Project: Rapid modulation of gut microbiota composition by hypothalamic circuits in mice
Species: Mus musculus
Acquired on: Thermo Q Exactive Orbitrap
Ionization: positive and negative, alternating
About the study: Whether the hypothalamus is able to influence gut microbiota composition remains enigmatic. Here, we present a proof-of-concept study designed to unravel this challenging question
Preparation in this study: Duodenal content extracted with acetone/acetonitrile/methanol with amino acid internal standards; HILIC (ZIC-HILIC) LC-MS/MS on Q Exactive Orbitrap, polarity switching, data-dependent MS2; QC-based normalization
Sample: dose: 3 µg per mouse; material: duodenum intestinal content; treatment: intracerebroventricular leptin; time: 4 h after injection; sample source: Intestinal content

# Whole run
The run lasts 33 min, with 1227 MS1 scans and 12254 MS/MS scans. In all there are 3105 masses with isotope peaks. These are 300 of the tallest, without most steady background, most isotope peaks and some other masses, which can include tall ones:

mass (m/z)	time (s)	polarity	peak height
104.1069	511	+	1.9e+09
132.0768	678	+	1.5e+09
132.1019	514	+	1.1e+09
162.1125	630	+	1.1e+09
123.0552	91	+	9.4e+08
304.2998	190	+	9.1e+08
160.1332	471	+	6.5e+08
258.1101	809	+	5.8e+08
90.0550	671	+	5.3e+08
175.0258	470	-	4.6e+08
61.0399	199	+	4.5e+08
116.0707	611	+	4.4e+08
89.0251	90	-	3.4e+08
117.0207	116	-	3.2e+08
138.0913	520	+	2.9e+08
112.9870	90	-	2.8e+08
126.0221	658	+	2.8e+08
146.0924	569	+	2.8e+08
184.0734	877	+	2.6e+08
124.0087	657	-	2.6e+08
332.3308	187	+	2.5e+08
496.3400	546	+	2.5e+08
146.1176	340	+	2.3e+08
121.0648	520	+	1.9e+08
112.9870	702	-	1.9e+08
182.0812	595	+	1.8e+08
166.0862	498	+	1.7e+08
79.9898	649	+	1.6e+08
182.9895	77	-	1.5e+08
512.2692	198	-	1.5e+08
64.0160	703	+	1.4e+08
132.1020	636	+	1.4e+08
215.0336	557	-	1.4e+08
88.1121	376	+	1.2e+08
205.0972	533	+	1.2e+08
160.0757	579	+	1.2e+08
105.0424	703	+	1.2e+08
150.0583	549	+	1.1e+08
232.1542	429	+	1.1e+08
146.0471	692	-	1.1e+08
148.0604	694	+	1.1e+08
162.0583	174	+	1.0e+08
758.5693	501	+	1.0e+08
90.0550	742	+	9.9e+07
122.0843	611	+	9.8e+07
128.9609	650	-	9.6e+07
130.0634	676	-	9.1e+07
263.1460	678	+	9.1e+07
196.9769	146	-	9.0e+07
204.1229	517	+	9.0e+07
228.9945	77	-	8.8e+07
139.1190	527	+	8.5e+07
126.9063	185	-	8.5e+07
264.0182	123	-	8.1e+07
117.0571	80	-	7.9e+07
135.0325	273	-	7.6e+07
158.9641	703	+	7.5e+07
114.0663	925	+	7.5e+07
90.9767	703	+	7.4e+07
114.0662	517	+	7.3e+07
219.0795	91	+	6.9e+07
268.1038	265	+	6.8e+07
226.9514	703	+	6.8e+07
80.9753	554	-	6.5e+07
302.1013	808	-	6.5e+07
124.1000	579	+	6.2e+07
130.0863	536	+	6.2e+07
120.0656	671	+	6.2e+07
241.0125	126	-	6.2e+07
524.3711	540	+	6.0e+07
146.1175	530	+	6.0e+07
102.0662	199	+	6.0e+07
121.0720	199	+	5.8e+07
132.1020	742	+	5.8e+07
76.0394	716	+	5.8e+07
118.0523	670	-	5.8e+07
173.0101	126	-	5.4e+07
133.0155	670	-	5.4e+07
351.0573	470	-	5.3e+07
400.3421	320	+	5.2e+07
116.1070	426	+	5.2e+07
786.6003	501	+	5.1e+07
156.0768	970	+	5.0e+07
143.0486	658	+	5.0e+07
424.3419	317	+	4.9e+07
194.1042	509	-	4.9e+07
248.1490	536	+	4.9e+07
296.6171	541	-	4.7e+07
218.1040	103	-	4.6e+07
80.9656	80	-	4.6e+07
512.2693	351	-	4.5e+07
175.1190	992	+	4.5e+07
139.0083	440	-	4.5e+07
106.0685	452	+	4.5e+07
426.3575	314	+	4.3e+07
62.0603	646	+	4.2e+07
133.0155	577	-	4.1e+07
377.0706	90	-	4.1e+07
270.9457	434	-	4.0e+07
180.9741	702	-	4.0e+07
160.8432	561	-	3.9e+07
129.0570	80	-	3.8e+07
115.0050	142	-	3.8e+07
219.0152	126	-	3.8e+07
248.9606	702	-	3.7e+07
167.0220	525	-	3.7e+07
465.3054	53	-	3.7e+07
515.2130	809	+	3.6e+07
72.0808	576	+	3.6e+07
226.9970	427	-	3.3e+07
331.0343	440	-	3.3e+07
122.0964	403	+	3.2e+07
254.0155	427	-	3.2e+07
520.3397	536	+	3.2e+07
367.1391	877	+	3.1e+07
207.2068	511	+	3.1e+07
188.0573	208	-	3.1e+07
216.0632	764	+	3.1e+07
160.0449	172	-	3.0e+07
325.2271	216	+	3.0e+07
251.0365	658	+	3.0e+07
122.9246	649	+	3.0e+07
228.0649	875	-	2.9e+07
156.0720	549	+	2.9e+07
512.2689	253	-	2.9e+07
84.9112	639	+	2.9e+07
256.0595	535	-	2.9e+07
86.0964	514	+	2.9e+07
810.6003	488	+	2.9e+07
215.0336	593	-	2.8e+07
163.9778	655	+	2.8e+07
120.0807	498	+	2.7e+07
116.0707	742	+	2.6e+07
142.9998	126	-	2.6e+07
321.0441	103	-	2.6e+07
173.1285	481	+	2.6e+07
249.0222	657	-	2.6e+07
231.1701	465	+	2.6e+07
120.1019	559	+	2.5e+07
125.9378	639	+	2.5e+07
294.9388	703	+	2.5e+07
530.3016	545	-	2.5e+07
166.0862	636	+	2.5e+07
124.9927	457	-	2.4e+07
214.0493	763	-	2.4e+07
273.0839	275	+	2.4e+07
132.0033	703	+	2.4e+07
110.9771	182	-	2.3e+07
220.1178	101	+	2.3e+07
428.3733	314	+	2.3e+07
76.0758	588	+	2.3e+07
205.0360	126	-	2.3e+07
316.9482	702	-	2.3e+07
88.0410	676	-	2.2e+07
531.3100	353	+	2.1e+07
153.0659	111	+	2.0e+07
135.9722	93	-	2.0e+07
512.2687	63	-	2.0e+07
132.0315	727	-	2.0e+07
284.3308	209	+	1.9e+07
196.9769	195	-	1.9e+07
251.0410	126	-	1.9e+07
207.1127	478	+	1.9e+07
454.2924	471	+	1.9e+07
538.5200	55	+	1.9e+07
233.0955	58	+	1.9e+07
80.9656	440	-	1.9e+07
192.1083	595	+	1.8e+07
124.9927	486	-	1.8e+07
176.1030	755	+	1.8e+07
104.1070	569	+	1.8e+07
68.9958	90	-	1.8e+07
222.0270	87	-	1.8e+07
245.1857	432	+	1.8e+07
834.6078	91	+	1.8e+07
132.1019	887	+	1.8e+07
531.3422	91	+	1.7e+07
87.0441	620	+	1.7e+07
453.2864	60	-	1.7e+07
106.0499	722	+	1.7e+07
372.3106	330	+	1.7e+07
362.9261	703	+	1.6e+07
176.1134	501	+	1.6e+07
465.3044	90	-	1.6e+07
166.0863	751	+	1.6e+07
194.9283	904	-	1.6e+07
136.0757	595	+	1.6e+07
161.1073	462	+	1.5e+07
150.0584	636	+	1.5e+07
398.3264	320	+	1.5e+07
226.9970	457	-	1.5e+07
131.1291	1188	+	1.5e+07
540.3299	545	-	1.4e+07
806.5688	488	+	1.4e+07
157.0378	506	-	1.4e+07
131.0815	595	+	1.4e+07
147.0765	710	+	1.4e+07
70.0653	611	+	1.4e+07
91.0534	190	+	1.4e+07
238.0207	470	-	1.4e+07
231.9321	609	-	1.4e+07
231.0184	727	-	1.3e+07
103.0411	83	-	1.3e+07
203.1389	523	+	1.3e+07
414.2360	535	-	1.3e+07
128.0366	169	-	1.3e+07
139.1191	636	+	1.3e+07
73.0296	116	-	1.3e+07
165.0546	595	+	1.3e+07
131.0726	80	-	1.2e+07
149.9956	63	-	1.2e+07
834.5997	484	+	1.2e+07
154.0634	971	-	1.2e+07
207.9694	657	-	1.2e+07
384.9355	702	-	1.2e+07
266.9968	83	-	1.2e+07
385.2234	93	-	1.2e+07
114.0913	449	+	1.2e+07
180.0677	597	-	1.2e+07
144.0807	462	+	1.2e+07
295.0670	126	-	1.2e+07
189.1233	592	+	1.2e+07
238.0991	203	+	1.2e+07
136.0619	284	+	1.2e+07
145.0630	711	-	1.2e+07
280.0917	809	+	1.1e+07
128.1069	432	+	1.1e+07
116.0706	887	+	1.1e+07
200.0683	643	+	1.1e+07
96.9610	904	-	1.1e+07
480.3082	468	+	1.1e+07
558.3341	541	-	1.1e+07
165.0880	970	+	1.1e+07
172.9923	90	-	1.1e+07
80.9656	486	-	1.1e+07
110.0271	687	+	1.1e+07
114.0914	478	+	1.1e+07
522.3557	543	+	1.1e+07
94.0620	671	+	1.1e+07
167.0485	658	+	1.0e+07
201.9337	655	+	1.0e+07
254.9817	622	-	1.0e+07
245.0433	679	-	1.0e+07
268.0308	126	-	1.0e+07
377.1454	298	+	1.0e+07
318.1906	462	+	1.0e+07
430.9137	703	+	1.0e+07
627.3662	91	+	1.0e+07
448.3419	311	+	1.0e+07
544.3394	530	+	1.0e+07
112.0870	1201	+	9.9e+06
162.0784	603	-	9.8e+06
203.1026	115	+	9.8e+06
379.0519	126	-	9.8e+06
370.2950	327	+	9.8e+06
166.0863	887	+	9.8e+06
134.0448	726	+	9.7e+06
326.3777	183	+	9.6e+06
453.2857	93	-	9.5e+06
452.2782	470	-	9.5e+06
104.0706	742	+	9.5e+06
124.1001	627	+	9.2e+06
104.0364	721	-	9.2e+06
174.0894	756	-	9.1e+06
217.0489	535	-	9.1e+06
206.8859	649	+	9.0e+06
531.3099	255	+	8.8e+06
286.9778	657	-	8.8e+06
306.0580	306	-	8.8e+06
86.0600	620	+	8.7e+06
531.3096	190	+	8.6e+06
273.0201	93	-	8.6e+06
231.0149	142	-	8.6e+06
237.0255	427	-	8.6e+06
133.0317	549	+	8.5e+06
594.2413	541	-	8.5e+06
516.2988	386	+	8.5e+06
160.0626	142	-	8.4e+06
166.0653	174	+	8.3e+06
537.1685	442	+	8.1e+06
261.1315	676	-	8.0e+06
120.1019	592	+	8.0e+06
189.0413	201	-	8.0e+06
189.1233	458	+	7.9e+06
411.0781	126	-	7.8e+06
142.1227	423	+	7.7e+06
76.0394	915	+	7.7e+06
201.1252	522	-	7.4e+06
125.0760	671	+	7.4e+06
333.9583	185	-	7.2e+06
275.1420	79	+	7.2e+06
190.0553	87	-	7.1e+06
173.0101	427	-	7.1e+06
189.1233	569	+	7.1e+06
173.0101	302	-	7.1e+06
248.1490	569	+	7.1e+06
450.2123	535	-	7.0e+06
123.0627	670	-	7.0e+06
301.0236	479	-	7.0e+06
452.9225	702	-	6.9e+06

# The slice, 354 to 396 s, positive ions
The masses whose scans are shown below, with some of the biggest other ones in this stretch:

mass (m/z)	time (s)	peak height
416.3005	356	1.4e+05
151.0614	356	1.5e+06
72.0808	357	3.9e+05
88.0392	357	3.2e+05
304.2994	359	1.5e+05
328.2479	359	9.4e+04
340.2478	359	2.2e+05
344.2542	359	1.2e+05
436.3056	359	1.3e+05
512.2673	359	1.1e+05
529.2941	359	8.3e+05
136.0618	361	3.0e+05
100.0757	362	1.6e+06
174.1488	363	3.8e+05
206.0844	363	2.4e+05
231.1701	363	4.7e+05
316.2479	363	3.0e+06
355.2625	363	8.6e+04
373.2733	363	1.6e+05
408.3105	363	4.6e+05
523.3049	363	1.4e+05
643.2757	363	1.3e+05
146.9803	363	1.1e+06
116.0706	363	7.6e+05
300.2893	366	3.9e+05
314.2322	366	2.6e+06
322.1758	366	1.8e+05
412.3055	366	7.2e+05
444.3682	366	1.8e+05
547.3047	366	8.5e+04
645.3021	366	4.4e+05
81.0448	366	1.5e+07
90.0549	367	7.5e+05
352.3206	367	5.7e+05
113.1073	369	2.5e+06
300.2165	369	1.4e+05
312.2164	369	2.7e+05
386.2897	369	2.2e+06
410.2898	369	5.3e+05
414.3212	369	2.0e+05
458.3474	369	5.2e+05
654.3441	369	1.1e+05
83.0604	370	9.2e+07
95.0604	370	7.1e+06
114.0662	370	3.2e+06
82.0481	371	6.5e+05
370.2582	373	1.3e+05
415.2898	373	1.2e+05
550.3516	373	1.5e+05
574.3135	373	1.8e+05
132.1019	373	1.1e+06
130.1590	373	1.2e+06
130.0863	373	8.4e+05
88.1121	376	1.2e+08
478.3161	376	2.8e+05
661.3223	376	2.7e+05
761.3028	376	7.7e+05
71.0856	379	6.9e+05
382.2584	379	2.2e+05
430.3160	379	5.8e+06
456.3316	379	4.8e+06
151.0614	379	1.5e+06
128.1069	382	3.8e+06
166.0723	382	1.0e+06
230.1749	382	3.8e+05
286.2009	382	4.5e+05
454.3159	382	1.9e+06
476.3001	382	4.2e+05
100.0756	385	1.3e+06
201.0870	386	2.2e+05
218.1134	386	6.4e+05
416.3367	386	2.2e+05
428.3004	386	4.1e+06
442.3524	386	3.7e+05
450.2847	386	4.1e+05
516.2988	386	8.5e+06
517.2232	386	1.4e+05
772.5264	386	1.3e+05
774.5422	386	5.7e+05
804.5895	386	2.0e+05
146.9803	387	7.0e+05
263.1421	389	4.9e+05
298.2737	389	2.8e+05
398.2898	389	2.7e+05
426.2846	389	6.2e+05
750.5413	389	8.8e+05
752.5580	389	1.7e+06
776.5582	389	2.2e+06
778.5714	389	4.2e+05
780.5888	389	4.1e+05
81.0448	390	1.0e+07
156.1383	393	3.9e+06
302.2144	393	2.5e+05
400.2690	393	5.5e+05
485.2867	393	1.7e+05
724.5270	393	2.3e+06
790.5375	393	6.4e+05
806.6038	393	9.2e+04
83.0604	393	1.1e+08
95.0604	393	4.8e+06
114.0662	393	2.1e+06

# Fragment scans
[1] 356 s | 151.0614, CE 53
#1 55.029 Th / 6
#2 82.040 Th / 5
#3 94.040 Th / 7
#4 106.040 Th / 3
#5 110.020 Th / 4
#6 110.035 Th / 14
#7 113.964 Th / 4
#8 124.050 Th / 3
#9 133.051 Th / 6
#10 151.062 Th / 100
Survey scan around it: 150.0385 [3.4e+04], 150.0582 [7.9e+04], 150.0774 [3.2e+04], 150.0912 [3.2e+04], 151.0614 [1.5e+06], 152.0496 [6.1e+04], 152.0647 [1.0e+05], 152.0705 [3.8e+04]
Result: The ion is C6H7N4O+. Confidence 1.00. Class: Imidazopyrimidines.
Fragment ions:
  55.029 C2H3N2+ loss of C4H4N2O
  82.040 C3H4N3+ loss of C3H3NO
  94.040 C4H4N3+ loss of C2H3NO
  106.040 C5H4N3+ loss of CH3NO
  110.035 C4H4N3O+ loss of C2H3N
  124.050 C5H6N3O+ loss of HCN
  133.051 C6H5N4+ loss of H2O
  151.062 precursor

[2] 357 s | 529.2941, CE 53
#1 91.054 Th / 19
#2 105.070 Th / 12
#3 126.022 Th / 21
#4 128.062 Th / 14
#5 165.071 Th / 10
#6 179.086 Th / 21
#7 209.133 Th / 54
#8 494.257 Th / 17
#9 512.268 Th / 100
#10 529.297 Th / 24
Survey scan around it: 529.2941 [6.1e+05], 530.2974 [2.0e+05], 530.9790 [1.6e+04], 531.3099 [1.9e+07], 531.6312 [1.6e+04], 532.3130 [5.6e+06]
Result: Ion formula probably C26H45N2O7S+. Confidence 0.52.
Fragment ions:
  91.054 C7H7+
  105.070 C8H9+
  126.022 C2H8NO3S+
  128.062 C10H8+•
  165.071 C13H9+
  494.257 C26H40NO6S+ loss of H2O + NH3
  512.268 C26H42NO7S+ loss of NH3
  529.297 precursor

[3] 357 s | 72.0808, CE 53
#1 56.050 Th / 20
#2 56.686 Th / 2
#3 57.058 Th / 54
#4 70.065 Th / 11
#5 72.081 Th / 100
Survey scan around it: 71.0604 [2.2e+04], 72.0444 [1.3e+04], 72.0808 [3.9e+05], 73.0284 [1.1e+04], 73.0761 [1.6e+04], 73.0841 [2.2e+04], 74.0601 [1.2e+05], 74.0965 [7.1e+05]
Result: The ion is C4H10N+. Confidence 1.00.
Fragment ions:
  56.050 C3H6N+ loss of CH4
  72.081 precursor

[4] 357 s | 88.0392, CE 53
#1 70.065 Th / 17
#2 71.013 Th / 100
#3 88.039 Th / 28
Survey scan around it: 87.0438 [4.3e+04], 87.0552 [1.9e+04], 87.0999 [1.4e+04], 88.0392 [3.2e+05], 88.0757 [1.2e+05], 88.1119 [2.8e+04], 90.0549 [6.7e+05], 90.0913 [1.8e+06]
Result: The ion is C3H6NO2+. Confidence 1.00.
Fragment ions:
  71.013 C3H3O2+ loss of NH3
  88.039 precursor

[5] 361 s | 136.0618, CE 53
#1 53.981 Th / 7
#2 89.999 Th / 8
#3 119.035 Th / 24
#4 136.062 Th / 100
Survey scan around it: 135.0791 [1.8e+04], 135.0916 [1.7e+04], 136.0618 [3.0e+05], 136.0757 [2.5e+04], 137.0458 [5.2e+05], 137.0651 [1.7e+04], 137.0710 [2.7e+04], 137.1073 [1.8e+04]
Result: The ion is C5H6N5+. Confidence 1.00.
Fragment ions:
  119.035 C5H3N4+ loss of NH3
  136.062 precursor

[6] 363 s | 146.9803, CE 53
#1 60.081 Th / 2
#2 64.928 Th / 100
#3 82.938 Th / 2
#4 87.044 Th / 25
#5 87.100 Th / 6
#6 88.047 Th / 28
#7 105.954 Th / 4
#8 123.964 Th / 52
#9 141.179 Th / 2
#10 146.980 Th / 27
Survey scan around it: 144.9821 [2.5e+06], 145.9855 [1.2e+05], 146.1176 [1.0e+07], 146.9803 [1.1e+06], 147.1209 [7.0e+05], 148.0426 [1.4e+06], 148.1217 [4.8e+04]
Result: Reads as inorganic or metal-containing ion. Confidence 0.80.

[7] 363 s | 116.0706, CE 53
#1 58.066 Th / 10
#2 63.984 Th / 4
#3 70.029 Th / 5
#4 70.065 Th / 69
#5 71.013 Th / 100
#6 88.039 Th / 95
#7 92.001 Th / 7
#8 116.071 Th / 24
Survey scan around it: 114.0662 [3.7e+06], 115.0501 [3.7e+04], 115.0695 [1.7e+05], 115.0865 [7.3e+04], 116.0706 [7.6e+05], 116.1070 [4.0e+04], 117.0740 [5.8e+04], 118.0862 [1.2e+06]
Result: Ion C5H10NO2+, likely [M+H]+ of C5H9NO2; structure open. Confidence 0.97.
Fragment ions:
  58.066 C3H8N+ loss of C2H2O2
  70.029 C3H4NO+ loss of C2H6O
  70.065 C4H8N+ loss of CH2O2
  71.013 C3H3O2+ loss of C2H7N
  88.039 C3H6NO2+ loss of C2H4
  116.071 precursor

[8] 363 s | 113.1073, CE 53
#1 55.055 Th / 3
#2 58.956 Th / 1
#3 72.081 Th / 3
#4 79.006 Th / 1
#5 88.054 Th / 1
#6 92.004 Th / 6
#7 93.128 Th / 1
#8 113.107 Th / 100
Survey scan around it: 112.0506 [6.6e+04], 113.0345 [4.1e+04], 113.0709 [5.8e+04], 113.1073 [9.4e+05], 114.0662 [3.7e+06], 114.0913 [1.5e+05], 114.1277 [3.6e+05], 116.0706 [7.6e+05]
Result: The ion is C6H13N2+. This scan alone may not settle the call.

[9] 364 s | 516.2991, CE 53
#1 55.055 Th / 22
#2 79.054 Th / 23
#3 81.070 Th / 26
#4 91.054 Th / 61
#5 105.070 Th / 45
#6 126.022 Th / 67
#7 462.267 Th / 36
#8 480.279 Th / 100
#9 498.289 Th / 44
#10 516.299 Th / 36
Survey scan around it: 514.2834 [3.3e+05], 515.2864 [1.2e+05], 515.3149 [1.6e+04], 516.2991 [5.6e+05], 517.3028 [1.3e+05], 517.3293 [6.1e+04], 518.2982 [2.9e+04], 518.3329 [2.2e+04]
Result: The ion is C26H46NO7S+. Confidence 1.00. Class: Steroids and steroid derivatives.
Fragment ions:
  55.055 C4H7+
  79.054 C6H7+
  81.070 C6H9+
  91.054 C7H7+
  105.070 C8H9+
  126.022 C2H8NO3S+
  462.267 C26H40NO4S+ loss of 3 H2O
  480.279 C26H42NO5S+ loss of 2 H2O
  498.289 C26H44NO6S+ loss of H2O
  516.299 precursor

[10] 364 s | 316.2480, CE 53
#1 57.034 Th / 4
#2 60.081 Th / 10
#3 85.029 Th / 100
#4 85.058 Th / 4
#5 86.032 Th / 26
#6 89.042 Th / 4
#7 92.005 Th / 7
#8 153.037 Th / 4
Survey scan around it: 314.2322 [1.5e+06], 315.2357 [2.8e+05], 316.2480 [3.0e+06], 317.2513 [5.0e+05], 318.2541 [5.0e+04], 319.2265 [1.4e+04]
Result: The ion is C17H34NO4+. Confidence 1.00. Class: Fatty Acyls.
Fragment ions:
  57.034 C3H5O+
  60.081 C3H10N+
  85.029 C4H5O2+

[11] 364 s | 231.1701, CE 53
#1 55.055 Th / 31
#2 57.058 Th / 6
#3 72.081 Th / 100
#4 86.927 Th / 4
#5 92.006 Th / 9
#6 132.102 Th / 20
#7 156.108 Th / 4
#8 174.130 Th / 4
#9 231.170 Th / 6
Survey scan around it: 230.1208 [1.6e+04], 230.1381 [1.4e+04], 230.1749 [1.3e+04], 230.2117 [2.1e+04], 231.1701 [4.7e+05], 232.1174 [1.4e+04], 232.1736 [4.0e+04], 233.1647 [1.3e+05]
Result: Likely Valylleucine, CC(C)CC(NC(=O)C(N)C(C)C)C(=O)O or a close isomer (C11H22N2O3, [M+H]+). Confidence 0.84. Class: Carboxylic acids and derivatives.
Candidates for C11H22N2O3 [M+H]+, with the chance of each:
  Valylleucine, CC(C)CC(NC(=O)C(N)C(C)C)C(=O)O (29%)
  ValylIsoleucine, CCC(C)C(NC(=O)C(N)C(C)C)C(=O)O (4%)
  none of these (67%)
Fragment ions:
  55.055 C4H7+ loss of C7H16N2O3
  72.081 C4H10N+ loss of C7H13NO3
  132.102 C6H14NO2+ loss of C5H9NO
  231.170 precursor

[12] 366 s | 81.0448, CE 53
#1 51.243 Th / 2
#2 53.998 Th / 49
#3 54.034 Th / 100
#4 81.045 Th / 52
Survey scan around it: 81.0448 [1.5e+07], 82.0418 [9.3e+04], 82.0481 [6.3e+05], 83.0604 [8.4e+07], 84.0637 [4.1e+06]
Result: Ion C4H5N2+, likely [M+H]+ of C4H4N2; structure open. Confidence 0.88.
Candidates for C4H4N2 [M+H]+, with the chance of each:
  Pyrimidine, c1cncnc1 (29%)
  Pyridazine, c1ccnnc1 (7%)
  Pyrazine, c1cnccn1 (7%)
  none of these (57%)
Fragment ions:
  54.034 C3H4N+ loss of HCN
  81.045 precursor

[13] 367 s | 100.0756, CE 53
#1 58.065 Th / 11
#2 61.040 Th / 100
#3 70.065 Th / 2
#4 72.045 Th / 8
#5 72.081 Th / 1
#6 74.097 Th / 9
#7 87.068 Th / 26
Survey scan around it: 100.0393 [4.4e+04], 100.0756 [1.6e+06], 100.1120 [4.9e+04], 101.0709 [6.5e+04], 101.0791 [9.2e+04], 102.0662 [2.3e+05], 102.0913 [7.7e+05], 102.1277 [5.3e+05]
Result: The ion is C5H10NO+. Much of the strong signal is not assigned to this ion.

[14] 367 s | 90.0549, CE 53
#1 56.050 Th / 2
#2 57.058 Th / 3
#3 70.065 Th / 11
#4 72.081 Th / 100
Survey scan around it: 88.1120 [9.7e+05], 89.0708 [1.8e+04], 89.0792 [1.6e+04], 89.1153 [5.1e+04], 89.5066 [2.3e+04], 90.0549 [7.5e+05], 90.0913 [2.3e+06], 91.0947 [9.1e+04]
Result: The ion is C3H8NO2+. Possibly formed in the source. Much of the strong signal is not assigned to this ion. The spectrum may be mixed.

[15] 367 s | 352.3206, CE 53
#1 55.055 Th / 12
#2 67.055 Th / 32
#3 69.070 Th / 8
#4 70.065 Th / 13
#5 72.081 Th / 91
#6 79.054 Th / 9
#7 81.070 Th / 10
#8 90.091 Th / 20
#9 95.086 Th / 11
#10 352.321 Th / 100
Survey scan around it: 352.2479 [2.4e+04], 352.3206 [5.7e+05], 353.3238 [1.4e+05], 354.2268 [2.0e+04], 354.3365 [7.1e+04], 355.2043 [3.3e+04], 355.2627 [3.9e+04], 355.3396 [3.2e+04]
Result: Tentatively 2-(dimethylamino)ethyl (9Z,12Z)-octadeca-9,12-dienoate, CCCCCC=CCC=CCCCCCCCC(=O)OCCN(C)C or a related isomer (C22H41NO2, [M+H]+). Confidence 0.55. Class: Fatty Acyls.
Fragment ions:
  55.055 C4H7+
  67.055 C5H7+
  69.070 C5H9+
  70.065 C4H8N+
  72.081 C4H10N+
  79.054 C6H7+
  81.070 C6H9+
  90.091 C4H12NO+
  95.086 C7H11+
  352.321 precursor

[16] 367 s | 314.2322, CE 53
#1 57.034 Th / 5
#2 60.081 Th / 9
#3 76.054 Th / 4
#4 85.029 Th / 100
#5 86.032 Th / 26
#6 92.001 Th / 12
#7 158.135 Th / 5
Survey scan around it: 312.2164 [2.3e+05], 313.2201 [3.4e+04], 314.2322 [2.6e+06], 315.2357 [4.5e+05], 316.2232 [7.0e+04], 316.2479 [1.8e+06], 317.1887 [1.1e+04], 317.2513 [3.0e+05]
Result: The ion is C17H32NO4+. Confidence 1.00. Class: Fatty Acyls.
Fragment ions:
  57.034 C3H5O+
  60.081 C3H10N+
  85.029 C4H5O2+

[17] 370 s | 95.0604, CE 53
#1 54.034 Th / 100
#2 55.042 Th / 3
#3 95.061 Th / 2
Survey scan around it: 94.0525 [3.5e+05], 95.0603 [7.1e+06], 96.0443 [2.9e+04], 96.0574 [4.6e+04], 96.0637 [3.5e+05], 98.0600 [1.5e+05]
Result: The ion is C5H7N2+. Confidence 1.00.
Fragment ions:
  54.034 C3H4N+ loss of C2H3N
  95.061 precursor

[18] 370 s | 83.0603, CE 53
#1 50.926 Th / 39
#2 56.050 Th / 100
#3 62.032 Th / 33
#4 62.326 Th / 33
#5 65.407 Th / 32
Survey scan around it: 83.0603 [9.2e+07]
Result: Ion C4H7N2+, likely [M+H]+ of C4H6N2; structure open. Much of the strong signal is not assigned to this ion.

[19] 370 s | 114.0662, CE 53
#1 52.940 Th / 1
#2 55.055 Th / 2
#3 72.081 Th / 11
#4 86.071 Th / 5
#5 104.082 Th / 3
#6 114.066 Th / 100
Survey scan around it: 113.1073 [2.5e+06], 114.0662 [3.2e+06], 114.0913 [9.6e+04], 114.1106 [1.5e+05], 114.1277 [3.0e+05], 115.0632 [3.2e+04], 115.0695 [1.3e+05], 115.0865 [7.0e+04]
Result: The ion is C4H8N3O+. This scan alone may not settle the call.

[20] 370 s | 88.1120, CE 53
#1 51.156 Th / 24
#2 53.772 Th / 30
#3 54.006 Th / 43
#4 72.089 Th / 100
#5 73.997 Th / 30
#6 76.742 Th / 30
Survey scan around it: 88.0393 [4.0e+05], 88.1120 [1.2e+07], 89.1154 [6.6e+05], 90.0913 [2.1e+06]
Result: Ion formula probably C5H14N+. Much of the strong signal is not assigned to this ion.

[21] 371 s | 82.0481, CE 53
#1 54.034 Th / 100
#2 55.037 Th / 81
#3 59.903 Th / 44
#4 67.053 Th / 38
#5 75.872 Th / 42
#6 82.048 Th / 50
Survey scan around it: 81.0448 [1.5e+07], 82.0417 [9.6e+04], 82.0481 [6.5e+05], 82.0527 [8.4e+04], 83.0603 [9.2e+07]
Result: The ion is C4H5N2+. The selected precursor is its M+1 isotope peak.

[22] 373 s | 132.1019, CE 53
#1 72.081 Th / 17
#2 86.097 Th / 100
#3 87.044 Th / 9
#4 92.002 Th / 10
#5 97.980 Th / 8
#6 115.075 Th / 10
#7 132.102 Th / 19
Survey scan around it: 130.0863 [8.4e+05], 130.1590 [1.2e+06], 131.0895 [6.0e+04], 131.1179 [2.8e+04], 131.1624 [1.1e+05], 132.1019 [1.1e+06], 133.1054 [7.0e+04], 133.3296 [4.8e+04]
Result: Tentatively Leucine, CC(C)CC(N)C(=O)O or a related isomer (C6H13NO2, [M+H]+). Confidence 0.53. Class: Carboxylic acids and derivatives.
Candidates for C6H13NO2 [M+H]+, with the chance of each:
  Leucine, CC(C)CC(N)C(=O)O (27%)
  Isoleucine, CCC(C)C(N)C(=O)O (9%)
  none of these (64%)
Fragment ions:
  72.081 C4H10N+ loss of C2H4O2
  86.097 C5H12N+ loss of CH2O2
  87.044 C4H7O2+ loss of C2H7N
  115.075 C6H11O2+ loss of NH3
  132.102 precursor

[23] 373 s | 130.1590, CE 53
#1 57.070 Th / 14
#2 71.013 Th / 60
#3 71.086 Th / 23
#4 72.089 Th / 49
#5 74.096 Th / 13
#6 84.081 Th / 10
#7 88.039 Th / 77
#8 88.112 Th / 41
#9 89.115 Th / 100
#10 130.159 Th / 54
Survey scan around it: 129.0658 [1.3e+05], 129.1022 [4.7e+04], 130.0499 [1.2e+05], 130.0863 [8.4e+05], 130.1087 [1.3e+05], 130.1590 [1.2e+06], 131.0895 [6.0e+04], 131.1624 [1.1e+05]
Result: The ion is C8H20N+. Much of the strong signal is not assigned to this ion.

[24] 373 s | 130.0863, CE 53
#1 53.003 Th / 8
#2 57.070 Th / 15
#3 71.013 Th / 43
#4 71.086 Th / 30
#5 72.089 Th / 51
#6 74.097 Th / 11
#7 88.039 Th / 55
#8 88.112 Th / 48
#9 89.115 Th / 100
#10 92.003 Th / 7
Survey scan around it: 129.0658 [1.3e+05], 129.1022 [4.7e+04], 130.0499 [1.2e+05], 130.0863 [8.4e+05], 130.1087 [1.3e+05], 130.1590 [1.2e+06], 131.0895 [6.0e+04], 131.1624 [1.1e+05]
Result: The ion is C6H12NO2+. Possibly formed in the source. The spectrum may be mixed.

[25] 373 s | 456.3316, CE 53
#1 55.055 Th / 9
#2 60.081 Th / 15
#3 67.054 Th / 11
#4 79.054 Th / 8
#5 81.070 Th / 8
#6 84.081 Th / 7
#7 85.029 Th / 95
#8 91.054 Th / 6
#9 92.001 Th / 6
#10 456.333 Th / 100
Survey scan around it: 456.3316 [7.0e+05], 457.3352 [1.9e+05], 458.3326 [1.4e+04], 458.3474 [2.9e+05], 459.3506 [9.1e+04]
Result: Fragments are those of a acylcarnitine. Mass fits CAR 18:2;O2, C25H45NO6, as [M+H]+.
Fragment ions:
  55.055 C4H7+
  60.081 C3H10N+
  67.054 C5H7+
  79.054 C6H7+
  81.070 C6H9+
  84.081 C5H10N+
  85.029 C4H5O2+
  91.054 C7H7+
  456.333 precursor

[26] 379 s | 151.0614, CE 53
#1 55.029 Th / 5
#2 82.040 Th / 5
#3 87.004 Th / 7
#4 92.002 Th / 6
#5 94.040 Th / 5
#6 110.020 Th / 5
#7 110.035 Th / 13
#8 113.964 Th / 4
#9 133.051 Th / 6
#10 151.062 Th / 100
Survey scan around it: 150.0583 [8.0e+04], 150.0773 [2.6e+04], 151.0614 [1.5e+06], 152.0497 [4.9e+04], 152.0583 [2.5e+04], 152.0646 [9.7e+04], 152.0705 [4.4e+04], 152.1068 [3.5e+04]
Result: The ion is C6H7N4O+. Confidence 1.00. Class: Imidazopyrimidines.
Fragment ions:
  55.029 C2H3N2+ loss of C4H4N2O
  82.040 C3H4N3+ loss of C3H3NO
  94.040 C4H4N3+ loss of C2H3NO
  110.035 C4H4N3O+ loss of C2H3N
  133.051 C6H5N4+ loss of H2O
  151.062 precursor

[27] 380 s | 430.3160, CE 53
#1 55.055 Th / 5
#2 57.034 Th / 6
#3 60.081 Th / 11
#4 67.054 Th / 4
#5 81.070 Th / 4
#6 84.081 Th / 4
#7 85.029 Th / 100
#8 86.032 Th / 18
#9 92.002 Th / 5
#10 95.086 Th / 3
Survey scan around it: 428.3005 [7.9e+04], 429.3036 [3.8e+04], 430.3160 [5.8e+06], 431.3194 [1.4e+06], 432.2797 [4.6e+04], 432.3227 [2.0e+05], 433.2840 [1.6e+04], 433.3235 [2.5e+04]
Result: [M+H]+ of CAR 16:1;O2, C23H43NO6 (rule-based lipid annotation).
Fragment ions:
  55.055 C4H7+
  57.034 C3H5O+
  60.081 C3H10N+
  67.054 C5H7+
  81.070 C6H9+
  84.081 C5H10N+
  85.029 C4H5O2+

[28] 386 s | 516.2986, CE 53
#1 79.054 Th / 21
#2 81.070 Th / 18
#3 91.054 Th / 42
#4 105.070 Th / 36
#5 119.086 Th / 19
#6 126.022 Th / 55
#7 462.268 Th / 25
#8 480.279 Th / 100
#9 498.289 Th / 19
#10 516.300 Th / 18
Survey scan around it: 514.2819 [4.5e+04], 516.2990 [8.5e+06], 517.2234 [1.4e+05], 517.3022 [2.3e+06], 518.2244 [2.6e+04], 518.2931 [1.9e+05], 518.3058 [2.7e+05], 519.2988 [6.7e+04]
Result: The ion is C26H46NO7S+. Confidence 1.00. Class: Steroids and steroid derivatives.
Fragment ions:
  79.054 C6H7+
  81.070 C6H9+
  91.054 C7H7+
  105.070 C8H9+
  119.086 C9H11+
  126.022 C2H8NO3S+
  462.268 C26H40NO4S+ loss of 3 H2O
  480.279 C26H42NO5S+ loss of 2 H2O
  498.289 C26H44NO6S+ loss of H2O
  516.300 precursor

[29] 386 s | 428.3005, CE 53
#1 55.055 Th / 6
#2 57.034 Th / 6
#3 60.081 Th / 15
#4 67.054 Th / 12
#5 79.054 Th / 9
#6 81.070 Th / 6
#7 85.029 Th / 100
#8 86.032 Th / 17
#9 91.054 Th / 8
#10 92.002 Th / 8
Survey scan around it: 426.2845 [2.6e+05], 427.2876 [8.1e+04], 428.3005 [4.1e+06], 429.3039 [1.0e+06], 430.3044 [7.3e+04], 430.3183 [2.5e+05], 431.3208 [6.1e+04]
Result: CAR 16:2;O2, C23H41NO6, [M+H]+; acylcarnitine by its class-specific fragments. Only the carbons, unsaturation and extra oxygens of the chain are known.
Fragment ions:
  55.055 C4H7+
  57.034 C3H5O+
  60.081 C3H10N+
  67.054 C5H7+
  79.054 C6H7+
  81.070 C6H9+
  85.029 C4H5O2+
  91.054 C7H7+

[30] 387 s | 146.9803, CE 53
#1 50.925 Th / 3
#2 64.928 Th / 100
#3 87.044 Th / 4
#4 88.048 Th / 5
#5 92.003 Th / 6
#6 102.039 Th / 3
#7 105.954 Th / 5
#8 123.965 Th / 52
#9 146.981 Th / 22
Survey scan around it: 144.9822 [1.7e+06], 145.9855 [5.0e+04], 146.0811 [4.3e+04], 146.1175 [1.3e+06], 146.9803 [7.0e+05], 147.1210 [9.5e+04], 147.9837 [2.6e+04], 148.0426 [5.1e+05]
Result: Reads as inorganic or metal-containing ion. Confidence 0.80.

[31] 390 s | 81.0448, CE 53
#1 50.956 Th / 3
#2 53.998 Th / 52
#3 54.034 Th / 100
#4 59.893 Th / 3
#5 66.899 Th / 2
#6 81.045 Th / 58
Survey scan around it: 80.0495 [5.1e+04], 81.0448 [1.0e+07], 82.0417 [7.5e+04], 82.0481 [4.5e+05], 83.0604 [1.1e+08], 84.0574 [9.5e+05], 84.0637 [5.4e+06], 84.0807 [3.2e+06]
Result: Ion C4H5N2+, likely [M+H]+ of C4H4N2; structure open. Confidence 0.88.
Candidates for C4H4N2 [M+H]+, with the chance of each:
  Pyrimidine, c1cncnc1 (29%)
  Pyridazine, c1ccnnc1 (7%)
  Pyrazine, c1cnccn1 (7%)
  none of these (57%)
Fragment ions:
  54.034 C3H4N+ loss of HCN
  81.045 precursor

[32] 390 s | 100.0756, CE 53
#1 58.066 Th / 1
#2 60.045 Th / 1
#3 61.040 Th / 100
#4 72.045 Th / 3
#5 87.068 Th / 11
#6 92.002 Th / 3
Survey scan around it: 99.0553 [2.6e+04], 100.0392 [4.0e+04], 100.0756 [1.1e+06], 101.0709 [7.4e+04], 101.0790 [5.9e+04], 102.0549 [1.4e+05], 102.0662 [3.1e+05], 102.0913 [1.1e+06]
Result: The ion is C5H10NO+. Much of the strong signal is not assigned to this ion.

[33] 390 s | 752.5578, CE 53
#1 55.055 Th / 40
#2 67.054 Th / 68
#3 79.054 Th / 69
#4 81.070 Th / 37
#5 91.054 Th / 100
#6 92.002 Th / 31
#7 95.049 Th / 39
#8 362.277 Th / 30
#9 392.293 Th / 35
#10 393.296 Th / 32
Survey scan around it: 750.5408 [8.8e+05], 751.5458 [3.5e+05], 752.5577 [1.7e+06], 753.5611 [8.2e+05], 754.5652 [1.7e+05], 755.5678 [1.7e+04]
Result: The ion is C43H79NO7P+. Confidence 0.97. Class: Glycerophospholipids.
Fragment ions:
  55.055 C4H7+
  67.054 C5H7+
  79.054 C6H7+
  81.070 C6H9+
  91.054 C7H7+
  95.049 C6H7O+
  392.293 C20H43NO4P+

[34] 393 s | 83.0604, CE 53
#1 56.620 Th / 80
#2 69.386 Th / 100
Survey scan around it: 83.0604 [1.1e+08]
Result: Ion formula probably C4H7N2+. This scan alone may not settle the call. Much of the strong signal is not assigned to this ion.

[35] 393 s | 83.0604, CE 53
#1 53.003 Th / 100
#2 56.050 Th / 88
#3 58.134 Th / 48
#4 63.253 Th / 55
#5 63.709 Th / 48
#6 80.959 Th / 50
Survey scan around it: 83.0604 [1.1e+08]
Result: Ion C4H7N2+, likely [M+H]+ of C4H6N2; structure open. Much of the strong signal is not assigned to this ion.

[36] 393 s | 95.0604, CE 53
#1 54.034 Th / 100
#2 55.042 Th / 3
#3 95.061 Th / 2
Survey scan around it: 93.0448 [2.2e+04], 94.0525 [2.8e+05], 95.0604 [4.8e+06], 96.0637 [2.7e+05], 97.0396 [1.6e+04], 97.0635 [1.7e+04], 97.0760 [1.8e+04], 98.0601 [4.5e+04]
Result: The ion is C5H7N2+. Possibly formed in the source. Confidence 1.00.
Fragment ions:
  54.034 C3H4N+ loss of C2H3N
  95.061 precursor

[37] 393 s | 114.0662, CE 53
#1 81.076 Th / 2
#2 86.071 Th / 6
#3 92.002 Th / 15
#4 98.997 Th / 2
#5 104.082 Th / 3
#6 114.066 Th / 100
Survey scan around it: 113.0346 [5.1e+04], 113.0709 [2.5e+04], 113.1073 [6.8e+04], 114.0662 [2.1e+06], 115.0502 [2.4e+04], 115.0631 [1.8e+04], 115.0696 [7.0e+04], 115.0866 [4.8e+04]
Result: Ion formula probably C4H8N3O+.

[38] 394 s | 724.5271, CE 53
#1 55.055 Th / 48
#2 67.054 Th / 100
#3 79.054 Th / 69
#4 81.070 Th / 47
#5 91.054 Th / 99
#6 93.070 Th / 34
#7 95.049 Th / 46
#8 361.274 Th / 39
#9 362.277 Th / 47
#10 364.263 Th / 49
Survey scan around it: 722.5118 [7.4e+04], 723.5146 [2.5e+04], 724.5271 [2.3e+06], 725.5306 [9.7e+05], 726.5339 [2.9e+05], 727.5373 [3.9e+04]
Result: The ion is C41H75NO7P+. Confidence 0.96. Class: Glycerophospholipids.
Fragment ions:
  55.055 C4H7+
  67.054 C5H7+
  79.054 C6H7+
  81.070 C6H9+
  91.054 C7H7+
  93.070 C7H9+
  95.049 C6H7O+
  361.274 C23H37O3+
  364.263 C18H39NO4P+

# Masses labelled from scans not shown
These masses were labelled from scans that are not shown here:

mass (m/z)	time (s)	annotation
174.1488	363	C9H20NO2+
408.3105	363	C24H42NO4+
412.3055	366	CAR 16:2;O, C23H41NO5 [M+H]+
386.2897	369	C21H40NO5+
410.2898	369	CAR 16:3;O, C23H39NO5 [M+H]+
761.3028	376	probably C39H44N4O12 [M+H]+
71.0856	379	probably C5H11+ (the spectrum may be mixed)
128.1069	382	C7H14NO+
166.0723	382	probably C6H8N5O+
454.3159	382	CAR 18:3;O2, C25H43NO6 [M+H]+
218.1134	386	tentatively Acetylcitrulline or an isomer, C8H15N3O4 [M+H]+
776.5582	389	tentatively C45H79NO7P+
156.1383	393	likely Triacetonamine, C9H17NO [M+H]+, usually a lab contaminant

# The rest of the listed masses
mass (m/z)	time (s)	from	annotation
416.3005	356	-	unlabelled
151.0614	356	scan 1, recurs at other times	C6H7N4O+ (perhaps background, or a peak's tail)
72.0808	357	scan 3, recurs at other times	C4H10N+ (perhaps background, or a peak's tail)
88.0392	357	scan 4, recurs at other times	C3H6NO2+ (perhaps background, or a peak's tail)
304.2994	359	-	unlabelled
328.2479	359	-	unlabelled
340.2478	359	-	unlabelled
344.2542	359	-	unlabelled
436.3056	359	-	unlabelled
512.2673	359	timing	probably an in-source fragment of the molecule that gives 529.2941 (tentatively C26H45N2O7S+)
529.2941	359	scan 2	tentatively C26H45N2O7S+
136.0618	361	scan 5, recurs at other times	C5H6N5+ (perhaps background, or a peak's tail)
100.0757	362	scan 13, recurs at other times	probably C5H10NO+ (the spectrum may be mixed) (perhaps background, or a peak's tail)
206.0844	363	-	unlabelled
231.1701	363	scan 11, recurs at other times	likely Valylleucine or an isomer, C11H22N2O3 [M+H]+ (perhaps background, or a peak's tail)
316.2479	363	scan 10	C17H34NO4+
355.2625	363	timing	probably [M+H-2H2O]+ of the molecule that gives 408.3105 (C24H38O4)
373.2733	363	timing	probably [M+H-H2O]+ of the molecule that gives 408.3105 (C24H38O4)
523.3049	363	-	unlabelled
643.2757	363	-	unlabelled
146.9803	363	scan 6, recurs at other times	probably an inorganic or metal-containing ion (perhaps background, or a peak's tail)
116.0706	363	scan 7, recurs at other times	probably C5H9NO2 [M+H]+ (perhaps background, or a peak's tail)
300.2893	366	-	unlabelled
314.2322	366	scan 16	C17H32NO4+
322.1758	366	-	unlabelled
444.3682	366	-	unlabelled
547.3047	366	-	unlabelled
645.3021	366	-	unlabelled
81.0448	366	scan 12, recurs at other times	probably C4H4N2 [M+H]+ (perhaps background, or a peak's tail)
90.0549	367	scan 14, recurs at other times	probably C3H8NO2+ (the spectrum may be mixed) (perhaps background, or a peak's tail)
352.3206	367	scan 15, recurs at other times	tentatively 2-(dimethylamino)ethyl (9Z,12Z)-octadeca-9,12-dienoate or an isomer, C22H41NO2 [M+H]+ (perhaps background, or a peak's tail)
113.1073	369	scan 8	probably C6H13N2+
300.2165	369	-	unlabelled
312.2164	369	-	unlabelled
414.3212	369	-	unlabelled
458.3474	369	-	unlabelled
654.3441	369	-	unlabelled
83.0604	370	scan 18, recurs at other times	probably C4H6N2 [M+H]+ (the spectrum may be mixed) (perhaps background, or a peak's tail)
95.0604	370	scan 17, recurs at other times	C5H7N2+ (perhaps background, or a peak's tail)
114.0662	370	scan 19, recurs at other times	probably C4H8N3O+ (perhaps background, or a peak's tail)
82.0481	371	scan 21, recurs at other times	perhaps an isotope peak of C4H5N2+ (perhaps background, or a peak's tail)
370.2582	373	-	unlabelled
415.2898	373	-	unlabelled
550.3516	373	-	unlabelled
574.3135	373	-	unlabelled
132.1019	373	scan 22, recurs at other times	tentatively Leucine or an isomer, C6H13NO2 [M+H]+ (perhaps background, or a peak's tail)
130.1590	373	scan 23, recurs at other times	probably C8H20N+ (the spectrum may be mixed) (perhaps background, or a peak's tail)
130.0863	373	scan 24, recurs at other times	probably C6H12NO2+ (the spectrum may be mixed) (perhaps background, or a peak's tail)
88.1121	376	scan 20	tentatively C5H14N+ (the spectrum may be mixed)
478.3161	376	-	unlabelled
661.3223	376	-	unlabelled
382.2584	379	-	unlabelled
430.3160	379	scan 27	CAR 16:1;O2, C23H43NO6 [M+H]+
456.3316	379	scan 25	CAR 18:2;O2, C25H45NO6 [M+H]+
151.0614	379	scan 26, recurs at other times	C6H7N4O+ (perhaps background, or a peak's tail)
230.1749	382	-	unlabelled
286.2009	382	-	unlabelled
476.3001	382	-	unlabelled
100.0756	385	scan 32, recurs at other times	probably C5H10NO+ (the spectrum may be mixed) (perhaps background, or a peak's tail)
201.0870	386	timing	probably [M+H-NH3]+ of the molecule that gives 218.1134 (tentatively Acetylcitrulline or an isomer)
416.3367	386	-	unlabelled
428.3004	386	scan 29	CAR 16:2;O2, C23H41NO6 [M+H]+
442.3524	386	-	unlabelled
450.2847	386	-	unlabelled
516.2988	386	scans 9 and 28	C26H46NO7S+
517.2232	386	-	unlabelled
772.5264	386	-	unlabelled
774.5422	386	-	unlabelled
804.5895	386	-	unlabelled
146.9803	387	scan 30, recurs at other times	probably an inorganic or metal-containing ion (perhaps background, or a peak's tail)
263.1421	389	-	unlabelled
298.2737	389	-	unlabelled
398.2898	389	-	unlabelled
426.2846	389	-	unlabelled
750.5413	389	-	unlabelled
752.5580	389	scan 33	C43H79NO7P+
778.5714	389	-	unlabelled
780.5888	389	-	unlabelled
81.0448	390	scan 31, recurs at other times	probably C4H4N2 [M+H]+ (perhaps background, or a peak's tail)
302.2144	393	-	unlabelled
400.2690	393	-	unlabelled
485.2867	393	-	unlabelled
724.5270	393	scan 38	C41H75NO7P+
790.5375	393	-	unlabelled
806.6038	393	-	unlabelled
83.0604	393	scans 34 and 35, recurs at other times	probably C4H6N2 [M+H]+ (the spectrum may be mixed) (perhaps background, or a peak's tail)
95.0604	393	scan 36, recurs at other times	C5H7N2+ (perhaps background, or a peak's tail)
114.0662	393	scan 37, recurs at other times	tentatively C4H8N3O+ (perhaps background, or a peak's tail)

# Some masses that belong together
- At 363 s, 3 masses probably come from one molecule, C24H38O4: 408.3105 [M+NH4]+, 373.2733 [M+H-H2O]+ and 355.2625 [M+H-2H2O]+.
- At 386 s, 2 masses probably come from one molecule, tentatively Acetylcitrulline or an isomer (C8H15N3O4): 218.1134 [M+H]+ and 201.0870 [M+H-NH3]+.